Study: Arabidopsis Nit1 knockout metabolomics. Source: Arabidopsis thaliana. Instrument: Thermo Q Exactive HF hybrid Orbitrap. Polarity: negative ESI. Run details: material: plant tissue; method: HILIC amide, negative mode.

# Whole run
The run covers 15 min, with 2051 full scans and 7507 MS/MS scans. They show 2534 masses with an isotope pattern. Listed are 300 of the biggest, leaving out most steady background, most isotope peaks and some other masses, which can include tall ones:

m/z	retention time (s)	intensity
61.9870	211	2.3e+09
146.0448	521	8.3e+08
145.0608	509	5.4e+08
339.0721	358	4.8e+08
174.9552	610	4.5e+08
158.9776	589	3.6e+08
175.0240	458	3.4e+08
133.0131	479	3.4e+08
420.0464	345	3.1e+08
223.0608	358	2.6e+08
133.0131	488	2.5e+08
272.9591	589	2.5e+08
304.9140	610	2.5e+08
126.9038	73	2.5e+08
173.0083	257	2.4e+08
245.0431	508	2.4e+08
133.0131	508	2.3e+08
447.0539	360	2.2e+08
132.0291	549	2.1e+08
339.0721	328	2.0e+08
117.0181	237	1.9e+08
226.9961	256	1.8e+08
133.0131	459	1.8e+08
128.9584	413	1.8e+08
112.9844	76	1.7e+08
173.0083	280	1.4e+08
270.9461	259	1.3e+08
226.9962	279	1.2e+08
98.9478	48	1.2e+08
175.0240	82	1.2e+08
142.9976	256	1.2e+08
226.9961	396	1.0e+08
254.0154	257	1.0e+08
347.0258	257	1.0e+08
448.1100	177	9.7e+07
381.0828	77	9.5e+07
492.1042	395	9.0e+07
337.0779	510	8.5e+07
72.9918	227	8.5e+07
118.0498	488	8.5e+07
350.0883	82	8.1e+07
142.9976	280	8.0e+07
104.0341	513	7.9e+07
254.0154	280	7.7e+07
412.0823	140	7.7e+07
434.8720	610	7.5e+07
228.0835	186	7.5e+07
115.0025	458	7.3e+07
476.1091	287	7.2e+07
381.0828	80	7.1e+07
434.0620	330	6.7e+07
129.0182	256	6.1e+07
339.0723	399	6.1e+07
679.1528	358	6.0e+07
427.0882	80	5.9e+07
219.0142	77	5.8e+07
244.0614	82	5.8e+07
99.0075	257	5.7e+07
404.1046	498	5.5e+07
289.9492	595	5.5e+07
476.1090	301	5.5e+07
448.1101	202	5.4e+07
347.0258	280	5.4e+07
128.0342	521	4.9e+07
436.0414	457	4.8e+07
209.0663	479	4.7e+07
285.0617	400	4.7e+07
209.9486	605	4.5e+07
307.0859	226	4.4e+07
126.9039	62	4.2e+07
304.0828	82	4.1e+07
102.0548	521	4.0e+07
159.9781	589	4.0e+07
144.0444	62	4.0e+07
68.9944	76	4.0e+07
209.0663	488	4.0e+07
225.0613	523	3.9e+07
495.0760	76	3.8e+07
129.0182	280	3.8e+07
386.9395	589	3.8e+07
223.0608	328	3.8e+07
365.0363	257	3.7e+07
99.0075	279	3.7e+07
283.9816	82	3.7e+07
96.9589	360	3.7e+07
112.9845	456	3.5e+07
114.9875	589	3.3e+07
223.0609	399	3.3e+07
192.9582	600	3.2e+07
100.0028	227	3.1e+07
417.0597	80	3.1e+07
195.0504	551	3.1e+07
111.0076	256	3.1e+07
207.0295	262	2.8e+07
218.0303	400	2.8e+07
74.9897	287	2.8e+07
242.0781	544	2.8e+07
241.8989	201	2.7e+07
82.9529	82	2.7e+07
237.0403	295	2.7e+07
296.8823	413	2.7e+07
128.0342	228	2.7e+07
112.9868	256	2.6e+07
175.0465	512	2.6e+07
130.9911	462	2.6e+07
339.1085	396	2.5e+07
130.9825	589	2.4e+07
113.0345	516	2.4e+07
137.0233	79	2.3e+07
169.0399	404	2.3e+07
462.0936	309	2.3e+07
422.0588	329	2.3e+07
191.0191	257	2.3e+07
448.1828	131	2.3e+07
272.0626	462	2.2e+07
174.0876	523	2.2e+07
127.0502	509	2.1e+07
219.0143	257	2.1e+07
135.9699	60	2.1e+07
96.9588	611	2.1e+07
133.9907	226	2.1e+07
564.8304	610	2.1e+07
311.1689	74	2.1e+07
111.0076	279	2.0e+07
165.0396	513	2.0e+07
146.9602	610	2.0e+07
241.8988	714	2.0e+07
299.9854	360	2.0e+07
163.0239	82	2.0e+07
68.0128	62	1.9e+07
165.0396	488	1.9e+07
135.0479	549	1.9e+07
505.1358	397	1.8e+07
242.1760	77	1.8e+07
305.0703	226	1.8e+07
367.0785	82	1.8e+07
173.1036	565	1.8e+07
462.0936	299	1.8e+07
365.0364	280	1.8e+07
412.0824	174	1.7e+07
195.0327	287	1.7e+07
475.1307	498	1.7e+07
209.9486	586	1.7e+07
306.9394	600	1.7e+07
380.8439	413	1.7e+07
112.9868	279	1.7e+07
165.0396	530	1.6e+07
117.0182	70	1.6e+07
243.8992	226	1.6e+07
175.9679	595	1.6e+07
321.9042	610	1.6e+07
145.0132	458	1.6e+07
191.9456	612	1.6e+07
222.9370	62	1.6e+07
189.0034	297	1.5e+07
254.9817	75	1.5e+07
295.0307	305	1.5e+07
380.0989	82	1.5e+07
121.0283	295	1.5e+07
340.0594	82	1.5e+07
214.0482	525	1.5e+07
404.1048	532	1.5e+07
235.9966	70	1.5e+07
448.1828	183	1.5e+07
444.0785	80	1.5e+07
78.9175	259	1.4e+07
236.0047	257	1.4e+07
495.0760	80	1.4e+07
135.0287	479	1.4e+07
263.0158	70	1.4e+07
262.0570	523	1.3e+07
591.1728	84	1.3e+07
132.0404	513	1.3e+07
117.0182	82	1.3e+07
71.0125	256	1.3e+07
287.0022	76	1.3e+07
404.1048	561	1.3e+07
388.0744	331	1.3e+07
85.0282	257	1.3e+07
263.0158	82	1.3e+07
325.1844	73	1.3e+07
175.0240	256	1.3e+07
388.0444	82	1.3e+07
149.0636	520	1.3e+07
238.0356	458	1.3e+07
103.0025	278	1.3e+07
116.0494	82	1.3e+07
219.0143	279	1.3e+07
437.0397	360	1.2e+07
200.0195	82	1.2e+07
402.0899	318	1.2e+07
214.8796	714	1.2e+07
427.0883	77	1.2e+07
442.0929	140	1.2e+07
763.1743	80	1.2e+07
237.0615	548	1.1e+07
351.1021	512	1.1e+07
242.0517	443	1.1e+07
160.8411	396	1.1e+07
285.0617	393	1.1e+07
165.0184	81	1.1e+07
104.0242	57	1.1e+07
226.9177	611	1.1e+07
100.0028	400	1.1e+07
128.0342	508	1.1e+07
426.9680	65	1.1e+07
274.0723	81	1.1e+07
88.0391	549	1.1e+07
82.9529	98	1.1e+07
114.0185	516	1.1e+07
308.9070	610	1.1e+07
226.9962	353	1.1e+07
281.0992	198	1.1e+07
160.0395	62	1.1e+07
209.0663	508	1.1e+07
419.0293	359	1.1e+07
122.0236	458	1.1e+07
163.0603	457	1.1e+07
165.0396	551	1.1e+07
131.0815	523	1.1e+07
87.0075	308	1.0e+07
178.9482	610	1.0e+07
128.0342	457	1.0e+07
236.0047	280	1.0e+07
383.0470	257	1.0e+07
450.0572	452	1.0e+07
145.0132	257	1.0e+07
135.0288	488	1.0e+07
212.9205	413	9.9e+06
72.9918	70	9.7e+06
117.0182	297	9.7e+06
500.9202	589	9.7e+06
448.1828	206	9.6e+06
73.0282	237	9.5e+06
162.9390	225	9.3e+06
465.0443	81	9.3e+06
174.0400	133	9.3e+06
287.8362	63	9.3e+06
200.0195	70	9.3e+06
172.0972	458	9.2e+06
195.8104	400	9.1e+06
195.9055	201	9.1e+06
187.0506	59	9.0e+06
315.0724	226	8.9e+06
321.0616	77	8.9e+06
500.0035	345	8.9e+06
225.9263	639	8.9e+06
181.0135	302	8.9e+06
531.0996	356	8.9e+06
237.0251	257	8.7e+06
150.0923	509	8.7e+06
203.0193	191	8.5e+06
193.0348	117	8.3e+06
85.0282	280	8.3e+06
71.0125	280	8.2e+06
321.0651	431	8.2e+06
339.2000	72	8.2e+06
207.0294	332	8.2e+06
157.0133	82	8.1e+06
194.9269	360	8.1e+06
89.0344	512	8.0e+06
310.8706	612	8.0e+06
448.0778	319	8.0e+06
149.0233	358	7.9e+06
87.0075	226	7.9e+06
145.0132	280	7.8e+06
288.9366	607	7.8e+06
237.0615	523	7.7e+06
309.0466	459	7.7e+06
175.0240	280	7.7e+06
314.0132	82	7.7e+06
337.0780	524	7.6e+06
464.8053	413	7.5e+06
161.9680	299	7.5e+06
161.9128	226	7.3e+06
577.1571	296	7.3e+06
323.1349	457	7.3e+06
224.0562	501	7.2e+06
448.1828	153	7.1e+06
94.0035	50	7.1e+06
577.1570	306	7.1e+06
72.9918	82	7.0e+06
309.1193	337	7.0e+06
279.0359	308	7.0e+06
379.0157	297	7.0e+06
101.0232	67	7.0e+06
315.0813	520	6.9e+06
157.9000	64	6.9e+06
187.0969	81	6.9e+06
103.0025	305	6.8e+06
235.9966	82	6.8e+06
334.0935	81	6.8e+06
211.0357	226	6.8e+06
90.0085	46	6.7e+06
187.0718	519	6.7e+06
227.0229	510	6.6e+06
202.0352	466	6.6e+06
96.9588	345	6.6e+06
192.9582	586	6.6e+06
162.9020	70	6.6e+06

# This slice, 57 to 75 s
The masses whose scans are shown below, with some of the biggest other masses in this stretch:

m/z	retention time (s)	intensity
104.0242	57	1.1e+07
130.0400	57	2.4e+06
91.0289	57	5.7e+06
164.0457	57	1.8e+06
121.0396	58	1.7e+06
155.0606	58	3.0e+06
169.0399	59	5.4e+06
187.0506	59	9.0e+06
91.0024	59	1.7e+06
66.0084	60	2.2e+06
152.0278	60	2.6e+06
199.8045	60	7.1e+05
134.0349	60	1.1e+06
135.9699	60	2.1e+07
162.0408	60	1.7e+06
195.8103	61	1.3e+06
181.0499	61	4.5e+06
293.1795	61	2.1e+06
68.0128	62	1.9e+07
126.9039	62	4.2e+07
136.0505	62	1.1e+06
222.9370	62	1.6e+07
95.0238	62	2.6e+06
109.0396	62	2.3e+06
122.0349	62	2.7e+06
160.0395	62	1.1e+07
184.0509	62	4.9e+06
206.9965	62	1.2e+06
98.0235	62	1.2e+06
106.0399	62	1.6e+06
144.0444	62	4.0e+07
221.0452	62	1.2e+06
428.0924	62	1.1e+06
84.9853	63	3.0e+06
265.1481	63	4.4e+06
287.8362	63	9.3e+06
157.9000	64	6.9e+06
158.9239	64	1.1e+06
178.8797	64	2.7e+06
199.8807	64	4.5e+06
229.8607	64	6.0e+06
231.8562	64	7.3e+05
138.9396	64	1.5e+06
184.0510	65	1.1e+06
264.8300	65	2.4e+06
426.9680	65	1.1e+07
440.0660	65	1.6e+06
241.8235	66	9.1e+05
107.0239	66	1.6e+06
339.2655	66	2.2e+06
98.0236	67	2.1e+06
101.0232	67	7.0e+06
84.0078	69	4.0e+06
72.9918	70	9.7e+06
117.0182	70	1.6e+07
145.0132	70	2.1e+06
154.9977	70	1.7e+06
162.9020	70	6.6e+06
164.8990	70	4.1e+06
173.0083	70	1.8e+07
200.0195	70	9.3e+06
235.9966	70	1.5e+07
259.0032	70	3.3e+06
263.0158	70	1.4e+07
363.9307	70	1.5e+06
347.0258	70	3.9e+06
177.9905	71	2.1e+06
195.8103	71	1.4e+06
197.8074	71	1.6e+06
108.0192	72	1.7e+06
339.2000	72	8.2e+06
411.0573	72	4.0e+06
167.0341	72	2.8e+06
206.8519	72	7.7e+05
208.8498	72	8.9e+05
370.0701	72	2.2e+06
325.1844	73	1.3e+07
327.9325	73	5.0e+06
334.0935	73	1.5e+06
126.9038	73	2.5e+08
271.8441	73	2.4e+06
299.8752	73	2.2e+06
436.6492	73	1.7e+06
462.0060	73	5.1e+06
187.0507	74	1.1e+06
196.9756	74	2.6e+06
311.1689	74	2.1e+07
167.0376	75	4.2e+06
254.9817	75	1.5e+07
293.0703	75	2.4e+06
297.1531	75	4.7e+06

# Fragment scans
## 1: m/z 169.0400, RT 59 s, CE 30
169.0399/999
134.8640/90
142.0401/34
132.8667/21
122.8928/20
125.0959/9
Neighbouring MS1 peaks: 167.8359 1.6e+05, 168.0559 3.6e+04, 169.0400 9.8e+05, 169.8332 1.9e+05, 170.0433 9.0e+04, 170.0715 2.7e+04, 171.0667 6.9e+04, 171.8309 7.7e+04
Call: Ion formula probably C10H5N2O-. Another ion of the same compound would help confirm this.

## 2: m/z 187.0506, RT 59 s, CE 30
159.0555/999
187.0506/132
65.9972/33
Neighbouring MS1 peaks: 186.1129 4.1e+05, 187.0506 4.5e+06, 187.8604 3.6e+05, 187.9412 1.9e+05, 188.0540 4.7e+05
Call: Ion formula probably C10H7N2O2-. (p = 0.73).
Assigned peaks: 187.0506 C10H7N2O2- precursor | 159.0555 C9H7N2O- (loss of CO)

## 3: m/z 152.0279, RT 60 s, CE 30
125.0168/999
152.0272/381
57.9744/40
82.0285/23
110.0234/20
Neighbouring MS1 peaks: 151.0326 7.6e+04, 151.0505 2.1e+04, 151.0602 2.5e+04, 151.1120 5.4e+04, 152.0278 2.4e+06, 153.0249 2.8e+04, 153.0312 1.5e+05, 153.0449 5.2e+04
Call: Ion C6H6N3S-, likely [M-H]- of C6H7N3S; structure open. (p = 0.85).
Assigned peaks: 152.0272 C6H6N3S- precursor | 125.0168 C5H5N2S- (loss of HCN) | 57.9744 CNS- (loss of C5H6N2)

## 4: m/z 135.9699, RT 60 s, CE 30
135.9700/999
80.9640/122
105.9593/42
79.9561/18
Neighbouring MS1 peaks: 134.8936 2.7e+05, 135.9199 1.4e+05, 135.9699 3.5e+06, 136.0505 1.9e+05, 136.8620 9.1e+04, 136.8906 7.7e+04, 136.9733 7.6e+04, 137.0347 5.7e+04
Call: Ion C2H2NO4S-, likely [M-H]- of C2H3NO4S; structure open. (p = 0.98).
Chance of each structure for C2H3NO4S [M-H]-: isocyanatomethanesulfonic acid, O=C=NCS(=O)(=O)O: 0.19 | O=C1COS(=O)(=O)N1 (in silico): 0.05 | other: 0.76
Assigned peaks: 135.9700 C2H2NO4S- precursor | 105.9593 CNO3S- (loss of CH2O) | 80.9640 HO3S- (loss of C2HNO)

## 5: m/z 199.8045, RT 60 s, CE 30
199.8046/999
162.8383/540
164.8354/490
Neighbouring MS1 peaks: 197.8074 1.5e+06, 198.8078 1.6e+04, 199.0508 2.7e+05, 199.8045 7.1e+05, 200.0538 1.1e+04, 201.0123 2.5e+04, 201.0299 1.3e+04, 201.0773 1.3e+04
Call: Likely inorganic or metal-containing ion. A better scan would help confirm this. (p = 0.78)

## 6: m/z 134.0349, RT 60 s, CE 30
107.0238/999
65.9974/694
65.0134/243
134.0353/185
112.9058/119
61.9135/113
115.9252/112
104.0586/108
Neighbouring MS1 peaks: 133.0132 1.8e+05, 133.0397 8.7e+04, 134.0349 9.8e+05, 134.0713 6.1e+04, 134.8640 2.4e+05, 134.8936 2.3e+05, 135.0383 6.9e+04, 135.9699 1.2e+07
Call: Ion C6H4N3O-, likely [M-H]- of C6H5N3O; structure open. (p = 0.76).
Chance of each structure for C6H5N3O [M-H]-: 1H-pyrrolo[3,4-c]oxazin-3-imine, N=c1cc2cncc-2[nH]o1: 0.07 | cyclopenta[c][1,2,5]oxadiazol-3-ylmethanimine, N=Cn1onc2cccc1-2: 0.07 | 1H-pyrrolo[3,2-c]oxazin-3-imine, N=c1cc2nccc-2[nH]o1: 0.05 | pyrrolo[3,2-c][1,2]oxazol-1-ylmethanimine, N=Cn1occ2nccc1-2: 0.03 | other: 0.78
Assigned peaks: 134.0353 C6H4N3O- precursor | 107.0238 C5H3N2O- (loss of HCN) | 65.9974 C3NO- (loss of C3H4N2) | 65.0134 C3HN2- (loss of C3H3NO)

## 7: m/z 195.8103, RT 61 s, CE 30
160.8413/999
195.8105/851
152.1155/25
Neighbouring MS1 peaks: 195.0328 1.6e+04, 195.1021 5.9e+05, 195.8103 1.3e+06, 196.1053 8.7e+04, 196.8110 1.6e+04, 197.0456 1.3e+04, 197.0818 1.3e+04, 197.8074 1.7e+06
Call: Likely inorganic or metal-containing ion. (p = 0.80)

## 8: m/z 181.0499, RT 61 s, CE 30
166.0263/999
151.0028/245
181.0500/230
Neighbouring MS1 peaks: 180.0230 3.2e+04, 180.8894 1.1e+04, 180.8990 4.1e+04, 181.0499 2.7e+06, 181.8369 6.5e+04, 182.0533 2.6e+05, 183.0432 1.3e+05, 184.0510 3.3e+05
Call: C9H10O4, seen as [M-H]-; assigned to Syringaldehyde, COc1cc(C=O)cc(OC)c1O. (p = 0.91). Likely class: Phenols.
Chance of each structure for C9H10O4 [M-H]-: Syringaldehyde, COc1cc(C=O)cc(OC)c1O: 0.91 | 3,4-Dimethoxy-5-hydroxybenzaldehyde, COc1cc(C=O)cc(O)c1OC: 0.03 | other: 0.06
Assigned peaks: 181.0500 C9H9O4- precursor | 166.0263 C8H6O4-•

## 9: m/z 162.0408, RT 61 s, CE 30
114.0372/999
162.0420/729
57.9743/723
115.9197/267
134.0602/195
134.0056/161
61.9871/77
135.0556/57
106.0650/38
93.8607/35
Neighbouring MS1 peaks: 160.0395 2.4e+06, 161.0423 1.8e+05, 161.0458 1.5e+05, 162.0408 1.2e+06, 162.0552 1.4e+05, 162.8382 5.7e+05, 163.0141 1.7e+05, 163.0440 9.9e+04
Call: Losses from the precursor: CH4S to 114.0372. Candidate ion formulas, none certain: C6H12NS2-, score 0.56. Top candidate: [M-H]- of C6H13NS2. Under C6H12NS2-: peaks explained: 114.0372 C5H8NS-, 57.9743 CNS-. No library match.

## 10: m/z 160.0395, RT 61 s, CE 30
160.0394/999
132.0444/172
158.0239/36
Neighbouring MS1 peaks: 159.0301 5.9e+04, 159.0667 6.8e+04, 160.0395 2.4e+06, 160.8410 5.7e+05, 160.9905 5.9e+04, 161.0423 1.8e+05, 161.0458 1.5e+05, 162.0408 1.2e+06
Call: Ion C9H6NO2-, likely [M-H]- of C9H7NO2; structure open. A better scan would help confirm this. (p = 0.72).
Assigned peaks: 160.0394 C9H6NO2- precursor | 132.0444 C8H6NO- (loss of CO)

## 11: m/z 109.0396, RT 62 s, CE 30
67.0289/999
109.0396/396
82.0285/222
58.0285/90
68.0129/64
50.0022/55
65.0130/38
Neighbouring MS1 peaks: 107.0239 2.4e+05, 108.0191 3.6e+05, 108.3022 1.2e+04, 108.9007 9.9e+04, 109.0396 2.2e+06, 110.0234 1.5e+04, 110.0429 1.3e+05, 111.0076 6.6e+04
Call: Losses from the precursor: HCN to 82.0285, C2H2O to 67.0289. By mass alone: 68.0129 C3H2NO-, 67.0289 C3H3N2-. No confident formula. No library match.

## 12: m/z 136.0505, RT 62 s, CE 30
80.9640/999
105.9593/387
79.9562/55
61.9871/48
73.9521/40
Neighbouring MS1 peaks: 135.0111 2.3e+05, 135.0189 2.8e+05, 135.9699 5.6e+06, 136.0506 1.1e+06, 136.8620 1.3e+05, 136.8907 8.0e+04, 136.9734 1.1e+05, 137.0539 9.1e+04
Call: Ion formula probably C6H6N3O-. The spectrum may be mixed.

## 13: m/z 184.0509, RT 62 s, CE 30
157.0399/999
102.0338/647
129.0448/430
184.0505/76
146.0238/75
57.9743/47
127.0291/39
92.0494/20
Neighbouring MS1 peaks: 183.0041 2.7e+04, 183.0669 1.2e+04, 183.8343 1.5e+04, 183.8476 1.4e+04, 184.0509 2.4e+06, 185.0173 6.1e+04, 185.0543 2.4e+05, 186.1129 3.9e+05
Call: Ion formula probably C10H6N3O-. (p = 0.65).
Chance of each structure for C10H7N3O [M-H]-: N#CC(=O)NCc1ccc(C#N)cc1 (in silico): 0.17 | other: 0.83
Assigned peaks: 184.0505 C10H6N3O- precursor | 157.0399 C9H5N2O- (loss of HCN) | 129.0448 C8H5N2- (loss of C2HNO) | 102.0338 C7H4N- (loss of C3H2N2O)

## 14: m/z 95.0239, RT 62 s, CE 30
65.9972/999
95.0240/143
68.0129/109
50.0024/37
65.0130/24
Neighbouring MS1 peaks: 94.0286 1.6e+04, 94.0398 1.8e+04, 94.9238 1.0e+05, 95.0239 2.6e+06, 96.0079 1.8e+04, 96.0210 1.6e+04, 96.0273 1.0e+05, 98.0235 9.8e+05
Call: Ion C4H3N2O-, likely [M-H]- of C4H4N2O; structure open. (p = 0.86).
Assigned peaks: 95.0240 C4H3N2O- precursor | 68.0129 C3H2NO- (loss of HCN) | 65.9972 C3NO- (loss of CH3N)

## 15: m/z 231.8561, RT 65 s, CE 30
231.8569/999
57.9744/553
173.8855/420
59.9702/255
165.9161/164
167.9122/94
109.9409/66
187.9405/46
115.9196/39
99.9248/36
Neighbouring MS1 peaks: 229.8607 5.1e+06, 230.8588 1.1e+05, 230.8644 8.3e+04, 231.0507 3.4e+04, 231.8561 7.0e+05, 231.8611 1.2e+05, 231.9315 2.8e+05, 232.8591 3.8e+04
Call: Likely inorganic or metal-containing ion. (p = 0.80)

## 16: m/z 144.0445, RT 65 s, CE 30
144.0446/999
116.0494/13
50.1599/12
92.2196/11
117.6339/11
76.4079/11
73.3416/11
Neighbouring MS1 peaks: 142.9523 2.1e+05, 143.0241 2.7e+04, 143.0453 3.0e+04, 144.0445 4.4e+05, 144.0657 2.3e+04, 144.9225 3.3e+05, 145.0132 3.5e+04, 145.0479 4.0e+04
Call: Ion formula C9H6NO-; adduct and structure open. A better scan would help confirm this.

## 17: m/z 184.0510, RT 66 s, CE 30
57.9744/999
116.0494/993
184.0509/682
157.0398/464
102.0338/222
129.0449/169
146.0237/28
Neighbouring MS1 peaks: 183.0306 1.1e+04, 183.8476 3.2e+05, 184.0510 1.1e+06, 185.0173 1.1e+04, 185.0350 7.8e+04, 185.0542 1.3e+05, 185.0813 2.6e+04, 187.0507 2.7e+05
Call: Losses from the precursor: HCN to 157.0398. By mass alone: 116.0494 C8H6N-, 102.0338 C7H4N-. No confident formula. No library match.

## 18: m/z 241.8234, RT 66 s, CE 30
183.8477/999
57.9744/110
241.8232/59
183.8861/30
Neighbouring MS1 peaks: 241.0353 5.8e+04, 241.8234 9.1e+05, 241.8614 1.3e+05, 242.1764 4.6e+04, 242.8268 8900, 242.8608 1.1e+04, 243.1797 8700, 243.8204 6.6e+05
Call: Likely inorganic or metal-containing ion. A better scan would help confirm this. (p = 0.78)

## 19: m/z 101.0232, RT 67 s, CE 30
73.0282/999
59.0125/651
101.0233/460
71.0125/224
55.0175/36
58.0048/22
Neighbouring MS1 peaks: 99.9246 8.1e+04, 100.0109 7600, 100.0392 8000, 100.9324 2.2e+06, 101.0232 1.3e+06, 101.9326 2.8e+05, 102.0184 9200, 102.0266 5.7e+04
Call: Ion formula C4H5O3-; adduct and structure open. (p = 0.91).
Assigned peaks: 101.0233 C4H5O3- precursor | 73.0282 C3H5O2- (loss of CO) | 71.0125 C3H3O2- (loss of CH2O) | 59.0125 C2H3O2- (loss of C2H2O)

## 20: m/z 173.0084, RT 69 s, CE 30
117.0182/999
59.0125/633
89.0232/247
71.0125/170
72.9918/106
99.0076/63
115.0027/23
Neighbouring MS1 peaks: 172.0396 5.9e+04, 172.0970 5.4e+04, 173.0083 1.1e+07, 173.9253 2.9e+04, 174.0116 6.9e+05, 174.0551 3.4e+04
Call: Ion formula probably C6H5O6-. Another ion of the same compound would help confirm this. (p = 0.82).
Assigned peaks: 117.0182 C4H5O4- (loss of C2O2) | 99.0076 C4H3O3- (loss of C2H2O3) | 89.0232 C3H5O3- (loss of C3O3) | 72.9918 C2HO3- | 71.0125 C3H3O2- | 59.0125 C2H3O2-

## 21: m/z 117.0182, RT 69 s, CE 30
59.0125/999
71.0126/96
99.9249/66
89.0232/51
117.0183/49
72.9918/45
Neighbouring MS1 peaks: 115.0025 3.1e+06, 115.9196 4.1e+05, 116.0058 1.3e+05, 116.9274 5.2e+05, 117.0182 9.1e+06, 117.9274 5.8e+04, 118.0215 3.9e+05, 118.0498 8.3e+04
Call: Ion formula C4H5O4-; adduct and structure open. (p = 0.91).
Assigned peaks: 117.0183 C4H5O4- precursor | 89.0232 C3H5O3- (loss of CO) | 72.9918 C2HO3- (loss of C2H4O) | 71.0126 C3H3O2- (loss of CH2O2) | 59.0125 C2H3O2- (loss of C2H2O2)

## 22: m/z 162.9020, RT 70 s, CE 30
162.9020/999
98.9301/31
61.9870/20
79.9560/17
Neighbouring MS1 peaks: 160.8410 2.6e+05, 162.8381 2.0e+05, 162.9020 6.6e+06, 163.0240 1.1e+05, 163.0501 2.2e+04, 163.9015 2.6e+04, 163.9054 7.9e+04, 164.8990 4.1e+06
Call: Likely inorganic or metal-containing ion. (p = 0.80)

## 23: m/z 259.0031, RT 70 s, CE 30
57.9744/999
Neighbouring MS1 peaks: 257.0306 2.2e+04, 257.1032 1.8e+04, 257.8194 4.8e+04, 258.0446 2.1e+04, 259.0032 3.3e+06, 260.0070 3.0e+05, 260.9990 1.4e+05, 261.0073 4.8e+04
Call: Likely inorganic or metal-containing ion. A better scan would help confirm this. (p = 0.78)

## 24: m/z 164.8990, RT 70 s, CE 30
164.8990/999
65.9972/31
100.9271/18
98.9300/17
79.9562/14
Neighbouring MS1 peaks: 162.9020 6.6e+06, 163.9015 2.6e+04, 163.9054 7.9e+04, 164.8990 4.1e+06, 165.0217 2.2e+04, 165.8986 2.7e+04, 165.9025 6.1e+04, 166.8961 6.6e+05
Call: Likely inorganic or metal-containing ion. (p = 0.80)

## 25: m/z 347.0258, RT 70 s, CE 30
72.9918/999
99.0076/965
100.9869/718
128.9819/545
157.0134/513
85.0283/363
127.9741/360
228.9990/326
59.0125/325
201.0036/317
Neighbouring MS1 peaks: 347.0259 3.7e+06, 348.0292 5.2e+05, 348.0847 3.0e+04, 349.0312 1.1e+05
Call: Ion C12H11O12-, likely [M-H]- of C12H12O12; structure open. (p = 0.87).
Chance of each structure for C12H12O12 [M-H]-: Dehydro-(+)-ascorbic acid dimer, O=C1OC2C(O)COC23OC24OCC(O)C2OC(=O)C4(O)OC13O: 0.24 | O=C1OC2C(O)COC23OC2(O)C(=O)OC4C(O)COC42OC13O: 0.06 | other: 0.70
Assigned peaks: 201.0036 C7H5O7- | 157.0134 C6H5O5- | 128.9819 C4HO5- | 127.9741 C4O5-• | 100.9869 C3HO4- | 99.0076 C4H3O3- | 85.0283 C4H5O2- | 72.9918 C2HO3- | 59.0125 C2H3O2-

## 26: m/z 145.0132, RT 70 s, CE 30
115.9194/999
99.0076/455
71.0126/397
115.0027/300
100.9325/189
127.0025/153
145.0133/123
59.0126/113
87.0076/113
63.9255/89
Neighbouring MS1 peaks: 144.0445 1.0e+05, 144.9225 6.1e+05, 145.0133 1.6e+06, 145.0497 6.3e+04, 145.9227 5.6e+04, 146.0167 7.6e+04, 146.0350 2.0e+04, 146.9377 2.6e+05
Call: Ion formula probably C5H5O5-. (p = 0.75).
Assigned peaks: 145.0133 C5H5O5- precursor | 127.0025 C5H3O4- (loss of H2O) | 115.0027 C4H3O4- (loss of CH2O) | 99.0076 C4H3O3- (loss of CH2O2) | 87.0076 C3H3O3- (loss of C2H2O2) | 71.0126 C3H3O2- (loss of C2H2O3) | 59.0126 C2H3O2- (loss of C3H2O3)

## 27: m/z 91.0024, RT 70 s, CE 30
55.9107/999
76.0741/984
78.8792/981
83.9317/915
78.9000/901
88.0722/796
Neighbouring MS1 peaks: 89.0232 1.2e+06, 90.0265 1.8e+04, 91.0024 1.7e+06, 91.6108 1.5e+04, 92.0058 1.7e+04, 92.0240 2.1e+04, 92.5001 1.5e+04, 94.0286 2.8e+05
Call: Likely inorganic or metal-containing ion. (p = 0.65)

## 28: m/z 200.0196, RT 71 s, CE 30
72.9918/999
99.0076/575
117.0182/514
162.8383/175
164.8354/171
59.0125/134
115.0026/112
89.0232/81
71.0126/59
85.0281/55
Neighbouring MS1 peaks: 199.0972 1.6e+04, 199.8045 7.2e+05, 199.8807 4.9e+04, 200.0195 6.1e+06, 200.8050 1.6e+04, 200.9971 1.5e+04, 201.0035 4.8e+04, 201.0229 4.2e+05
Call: C7H6NO6- fits the precursor's mass; [M-H]- of C7H7NO6. Structure not assigned.
Assigned peaks: 117.0182 C4H5O4- (loss of C3HNO2) | 115.0026 C4H3O4- (loss of C3H3NO2) | 99.0076 C4H3O3- | 85.0281 C4H5O2- | 72.9918 C2HO3- | 71.0126 C3H3O2- | 59.0125 C2H3O2-

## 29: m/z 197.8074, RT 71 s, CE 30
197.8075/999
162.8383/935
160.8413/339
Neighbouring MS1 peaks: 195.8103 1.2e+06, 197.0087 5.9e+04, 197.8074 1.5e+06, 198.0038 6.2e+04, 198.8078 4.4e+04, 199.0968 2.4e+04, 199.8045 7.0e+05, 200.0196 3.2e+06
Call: Likely inorganic or metal-containing ion. A better scan would help confirm this. (p = 0.78)

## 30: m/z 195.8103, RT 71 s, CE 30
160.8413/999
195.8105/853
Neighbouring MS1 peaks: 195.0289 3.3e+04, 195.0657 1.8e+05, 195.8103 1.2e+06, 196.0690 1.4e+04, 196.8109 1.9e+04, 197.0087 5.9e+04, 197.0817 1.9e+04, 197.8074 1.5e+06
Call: Likely inorganic or metal-containing ion. A better scan would help confirm this. (p = 0.78)

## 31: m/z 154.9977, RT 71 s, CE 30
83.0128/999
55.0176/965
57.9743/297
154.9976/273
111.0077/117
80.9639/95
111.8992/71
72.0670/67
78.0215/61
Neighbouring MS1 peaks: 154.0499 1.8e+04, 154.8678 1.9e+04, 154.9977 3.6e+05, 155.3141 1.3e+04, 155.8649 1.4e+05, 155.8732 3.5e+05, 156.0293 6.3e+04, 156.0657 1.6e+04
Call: Ion C6H3O5-, likely [M-H]- of C6H4O5; structure open. (p = 0.81).
Assigned peaks: 154.9976 C6H3O5- precursor | 111.0077 C5H3O3- (loss of CO2) | 83.0128 C4H3O2- (loss of C2O3) | 55.0176 C3H3O- (loss of C3O4)

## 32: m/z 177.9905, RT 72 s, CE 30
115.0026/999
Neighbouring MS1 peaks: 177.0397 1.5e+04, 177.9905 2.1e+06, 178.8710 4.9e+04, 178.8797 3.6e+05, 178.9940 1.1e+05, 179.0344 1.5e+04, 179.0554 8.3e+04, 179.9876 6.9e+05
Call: By mass alone: 115.0026 C4H3O4-. Candidate ion formulas, none certain: C5H5ClNO4-, score 0.58. Top candidate: [M-H]- of C5H6ClNO4. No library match.

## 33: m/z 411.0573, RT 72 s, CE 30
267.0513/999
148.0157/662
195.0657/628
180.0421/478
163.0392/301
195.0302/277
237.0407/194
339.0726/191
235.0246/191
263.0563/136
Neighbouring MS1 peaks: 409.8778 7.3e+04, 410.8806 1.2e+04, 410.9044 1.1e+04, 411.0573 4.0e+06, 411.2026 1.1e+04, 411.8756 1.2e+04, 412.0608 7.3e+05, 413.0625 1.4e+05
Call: Ion formula probably C17H15O12-. (p = 0.69).
Assigned peaks: 195.0657 C10H11O4- | 180.0421 C9H8O4-• | 163.0392 C9H7O3-

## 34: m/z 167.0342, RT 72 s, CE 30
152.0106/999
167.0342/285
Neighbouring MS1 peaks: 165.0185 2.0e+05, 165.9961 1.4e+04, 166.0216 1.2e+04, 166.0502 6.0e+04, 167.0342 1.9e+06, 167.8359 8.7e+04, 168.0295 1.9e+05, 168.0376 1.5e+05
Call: Ion formula probably C8H7O4-. A better scan would help confirm this. (p = 0.70).
Assigned peaks: 167.0342 C8H7O4- precursor | 152.0106 C7H4O4-•

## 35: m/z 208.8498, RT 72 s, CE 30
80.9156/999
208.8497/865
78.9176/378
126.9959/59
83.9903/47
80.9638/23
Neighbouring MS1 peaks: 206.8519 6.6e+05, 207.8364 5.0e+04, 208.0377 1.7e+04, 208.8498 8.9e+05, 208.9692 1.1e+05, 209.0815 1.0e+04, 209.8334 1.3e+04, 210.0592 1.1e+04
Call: Likely inorganic or metal-containing ion. (p = 0.80)

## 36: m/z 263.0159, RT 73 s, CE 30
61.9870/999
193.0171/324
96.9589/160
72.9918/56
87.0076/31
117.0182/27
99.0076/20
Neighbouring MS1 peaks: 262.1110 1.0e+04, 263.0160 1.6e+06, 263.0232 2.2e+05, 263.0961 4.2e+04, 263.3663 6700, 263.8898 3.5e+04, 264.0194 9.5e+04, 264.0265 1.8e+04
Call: Comes out with scan 28, and the two masses fit one molecule, C7H7NO6, as [M-H]- there and [M+NO3]- here. Going by this scan only: Likely inorganic or metal-containing ion. A better scan would help confirm this. (p = 0.78)

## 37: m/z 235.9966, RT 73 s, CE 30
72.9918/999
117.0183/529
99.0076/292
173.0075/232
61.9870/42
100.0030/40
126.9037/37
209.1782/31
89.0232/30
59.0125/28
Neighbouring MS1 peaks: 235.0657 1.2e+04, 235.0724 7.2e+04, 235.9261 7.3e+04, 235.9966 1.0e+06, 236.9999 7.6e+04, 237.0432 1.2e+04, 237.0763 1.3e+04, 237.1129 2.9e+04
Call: Comes out with scan 28, and the two masses fit one molecule, C7H7NO6, as [M-H]- there and [M+Cl]- here. So this ion is probably C7H7ClNO6-.
Assigned peaks: 173.0075 C6H5O6- (loss of CH2ClN) | 117.0183 C4H5O4- | 99.0076 C4H3O3- | 72.9918 C2HO3-

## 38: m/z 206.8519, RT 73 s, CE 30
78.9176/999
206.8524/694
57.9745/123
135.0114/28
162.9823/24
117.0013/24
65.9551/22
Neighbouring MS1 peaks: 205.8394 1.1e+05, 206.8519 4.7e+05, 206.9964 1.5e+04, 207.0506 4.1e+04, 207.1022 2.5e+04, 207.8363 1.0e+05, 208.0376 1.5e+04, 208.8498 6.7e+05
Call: Likely inorganic or metal-containing ion. (p = 0.65)

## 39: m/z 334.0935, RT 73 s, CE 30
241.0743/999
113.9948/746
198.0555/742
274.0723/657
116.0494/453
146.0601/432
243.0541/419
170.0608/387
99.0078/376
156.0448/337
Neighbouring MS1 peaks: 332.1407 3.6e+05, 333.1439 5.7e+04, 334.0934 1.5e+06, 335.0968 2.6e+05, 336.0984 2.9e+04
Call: Ion formula probably C16H16NO7-. (p = 0.74).
Assigned peaks: 198.0555 C12H8NO2- | 170.0608 C11H8NO- | 156.0448 C10H6NO- | 146.0601 C9H8NO- | 116.0494 C8H6N- | 113.9948 C4H2O4-• | 99.0078 C4H3O3-

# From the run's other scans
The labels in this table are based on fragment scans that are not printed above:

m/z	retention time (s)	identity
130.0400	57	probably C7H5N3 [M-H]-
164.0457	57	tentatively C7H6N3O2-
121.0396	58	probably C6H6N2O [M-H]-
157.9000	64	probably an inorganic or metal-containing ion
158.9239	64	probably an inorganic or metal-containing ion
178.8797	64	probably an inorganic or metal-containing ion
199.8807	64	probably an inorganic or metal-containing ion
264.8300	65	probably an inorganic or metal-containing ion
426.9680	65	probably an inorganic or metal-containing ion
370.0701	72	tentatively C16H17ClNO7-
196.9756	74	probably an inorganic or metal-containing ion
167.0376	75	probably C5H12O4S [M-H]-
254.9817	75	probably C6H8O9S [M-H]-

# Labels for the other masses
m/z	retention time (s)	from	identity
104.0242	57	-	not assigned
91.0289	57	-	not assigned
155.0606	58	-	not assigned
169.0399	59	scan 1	tentatively C10H5N2O-
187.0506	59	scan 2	tentatively C10H7N2O2-
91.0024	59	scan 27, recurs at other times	probably an inorganic or metal-containing ion (perhaps background, or a peak's tail)
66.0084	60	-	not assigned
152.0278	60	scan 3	probably C6H7N3S [M-H]-
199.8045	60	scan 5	probably an inorganic or metal-containing ion
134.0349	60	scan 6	probably C6H5N3O [M-H]-
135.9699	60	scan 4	probably C2H3NO4S [M-H]-
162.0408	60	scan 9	not assigned
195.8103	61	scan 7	probably an inorganic or metal-containing ion
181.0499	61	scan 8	Syringaldehyde, C9H10O4 [M-H]-
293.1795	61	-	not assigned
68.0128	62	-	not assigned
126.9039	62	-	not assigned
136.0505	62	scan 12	tentatively C6H6N3O- (the spectrum may be mixed)
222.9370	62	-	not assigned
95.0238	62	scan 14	probably C4H4N2O [M-H]-
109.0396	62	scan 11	not assigned
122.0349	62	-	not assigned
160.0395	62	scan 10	probably C9H7NO2 [M-H]-
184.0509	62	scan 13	tentatively C10H6N3O-
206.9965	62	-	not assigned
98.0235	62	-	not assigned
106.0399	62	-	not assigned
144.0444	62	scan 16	probably C9H6NO-
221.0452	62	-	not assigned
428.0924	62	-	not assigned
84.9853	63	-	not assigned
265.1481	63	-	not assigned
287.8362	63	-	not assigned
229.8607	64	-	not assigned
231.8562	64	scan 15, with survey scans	probably an isotope peak of 229.8607
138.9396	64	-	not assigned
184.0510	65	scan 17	not assigned
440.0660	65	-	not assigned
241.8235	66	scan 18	probably an inorganic or metal-containing ion
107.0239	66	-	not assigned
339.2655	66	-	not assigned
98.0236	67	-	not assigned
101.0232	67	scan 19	C4H5O3-
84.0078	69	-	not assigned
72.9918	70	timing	probably an in-source fragment of the molecule that gives 200.0195 (C7H7NO6)
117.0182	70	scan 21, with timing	C4H5O4-, probably an in-source fragment of the molecule that gives 200.0195 (C7H7NO6)
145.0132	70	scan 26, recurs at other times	tentatively C5H5O5- (perhaps background, or a peak's tail)
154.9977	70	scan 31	probably C6H4O5 [M-H]-
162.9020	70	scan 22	probably an inorganic or metal-containing ion
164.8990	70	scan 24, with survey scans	probably an isotope peak of 162.9020
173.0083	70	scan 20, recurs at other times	tentatively C6H5O6- (perhaps background, or a peak's tail)
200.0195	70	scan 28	probably C7H7NO6 [M-H]-
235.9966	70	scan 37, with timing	probably [M+Cl]- of the molecule that gives 200.0195 (C7H7NO6)
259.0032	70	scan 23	probably an inorganic or metal-containing ion
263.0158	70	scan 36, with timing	probably [M+NO3]- of the molecule that gives 200.0195 (C7H7NO6)
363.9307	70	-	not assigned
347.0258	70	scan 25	probably C12H12O12 [M-H]-
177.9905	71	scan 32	not assigned
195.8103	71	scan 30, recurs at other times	probably an inorganic or metal-containing ion (perhaps background, or a peak's tail)
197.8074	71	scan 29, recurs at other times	probably an inorganic or metal-containing ion (perhaps background, or a peak's tail)
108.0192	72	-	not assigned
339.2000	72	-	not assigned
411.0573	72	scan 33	tentatively C17H15O12-
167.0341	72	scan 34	tentatively C8H7O4-
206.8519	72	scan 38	probably an inorganic or metal-containing ion
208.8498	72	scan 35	probably an inorganic or metal-containing ion
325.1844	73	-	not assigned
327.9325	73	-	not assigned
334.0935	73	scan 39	tentatively C16H16NO7-
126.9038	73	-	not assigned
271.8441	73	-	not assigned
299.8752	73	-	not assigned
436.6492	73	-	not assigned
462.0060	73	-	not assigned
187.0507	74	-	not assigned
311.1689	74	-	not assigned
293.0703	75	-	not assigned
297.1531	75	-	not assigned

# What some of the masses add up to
- At 70 s, 5 masses probably come from one molecule, C7H7NO6: 200.0195 [M-H]-, 235.9966 [M+Cl]-, 263.0158 [M+NO3]-, 72.9918 fragment and 117.0182 fragment.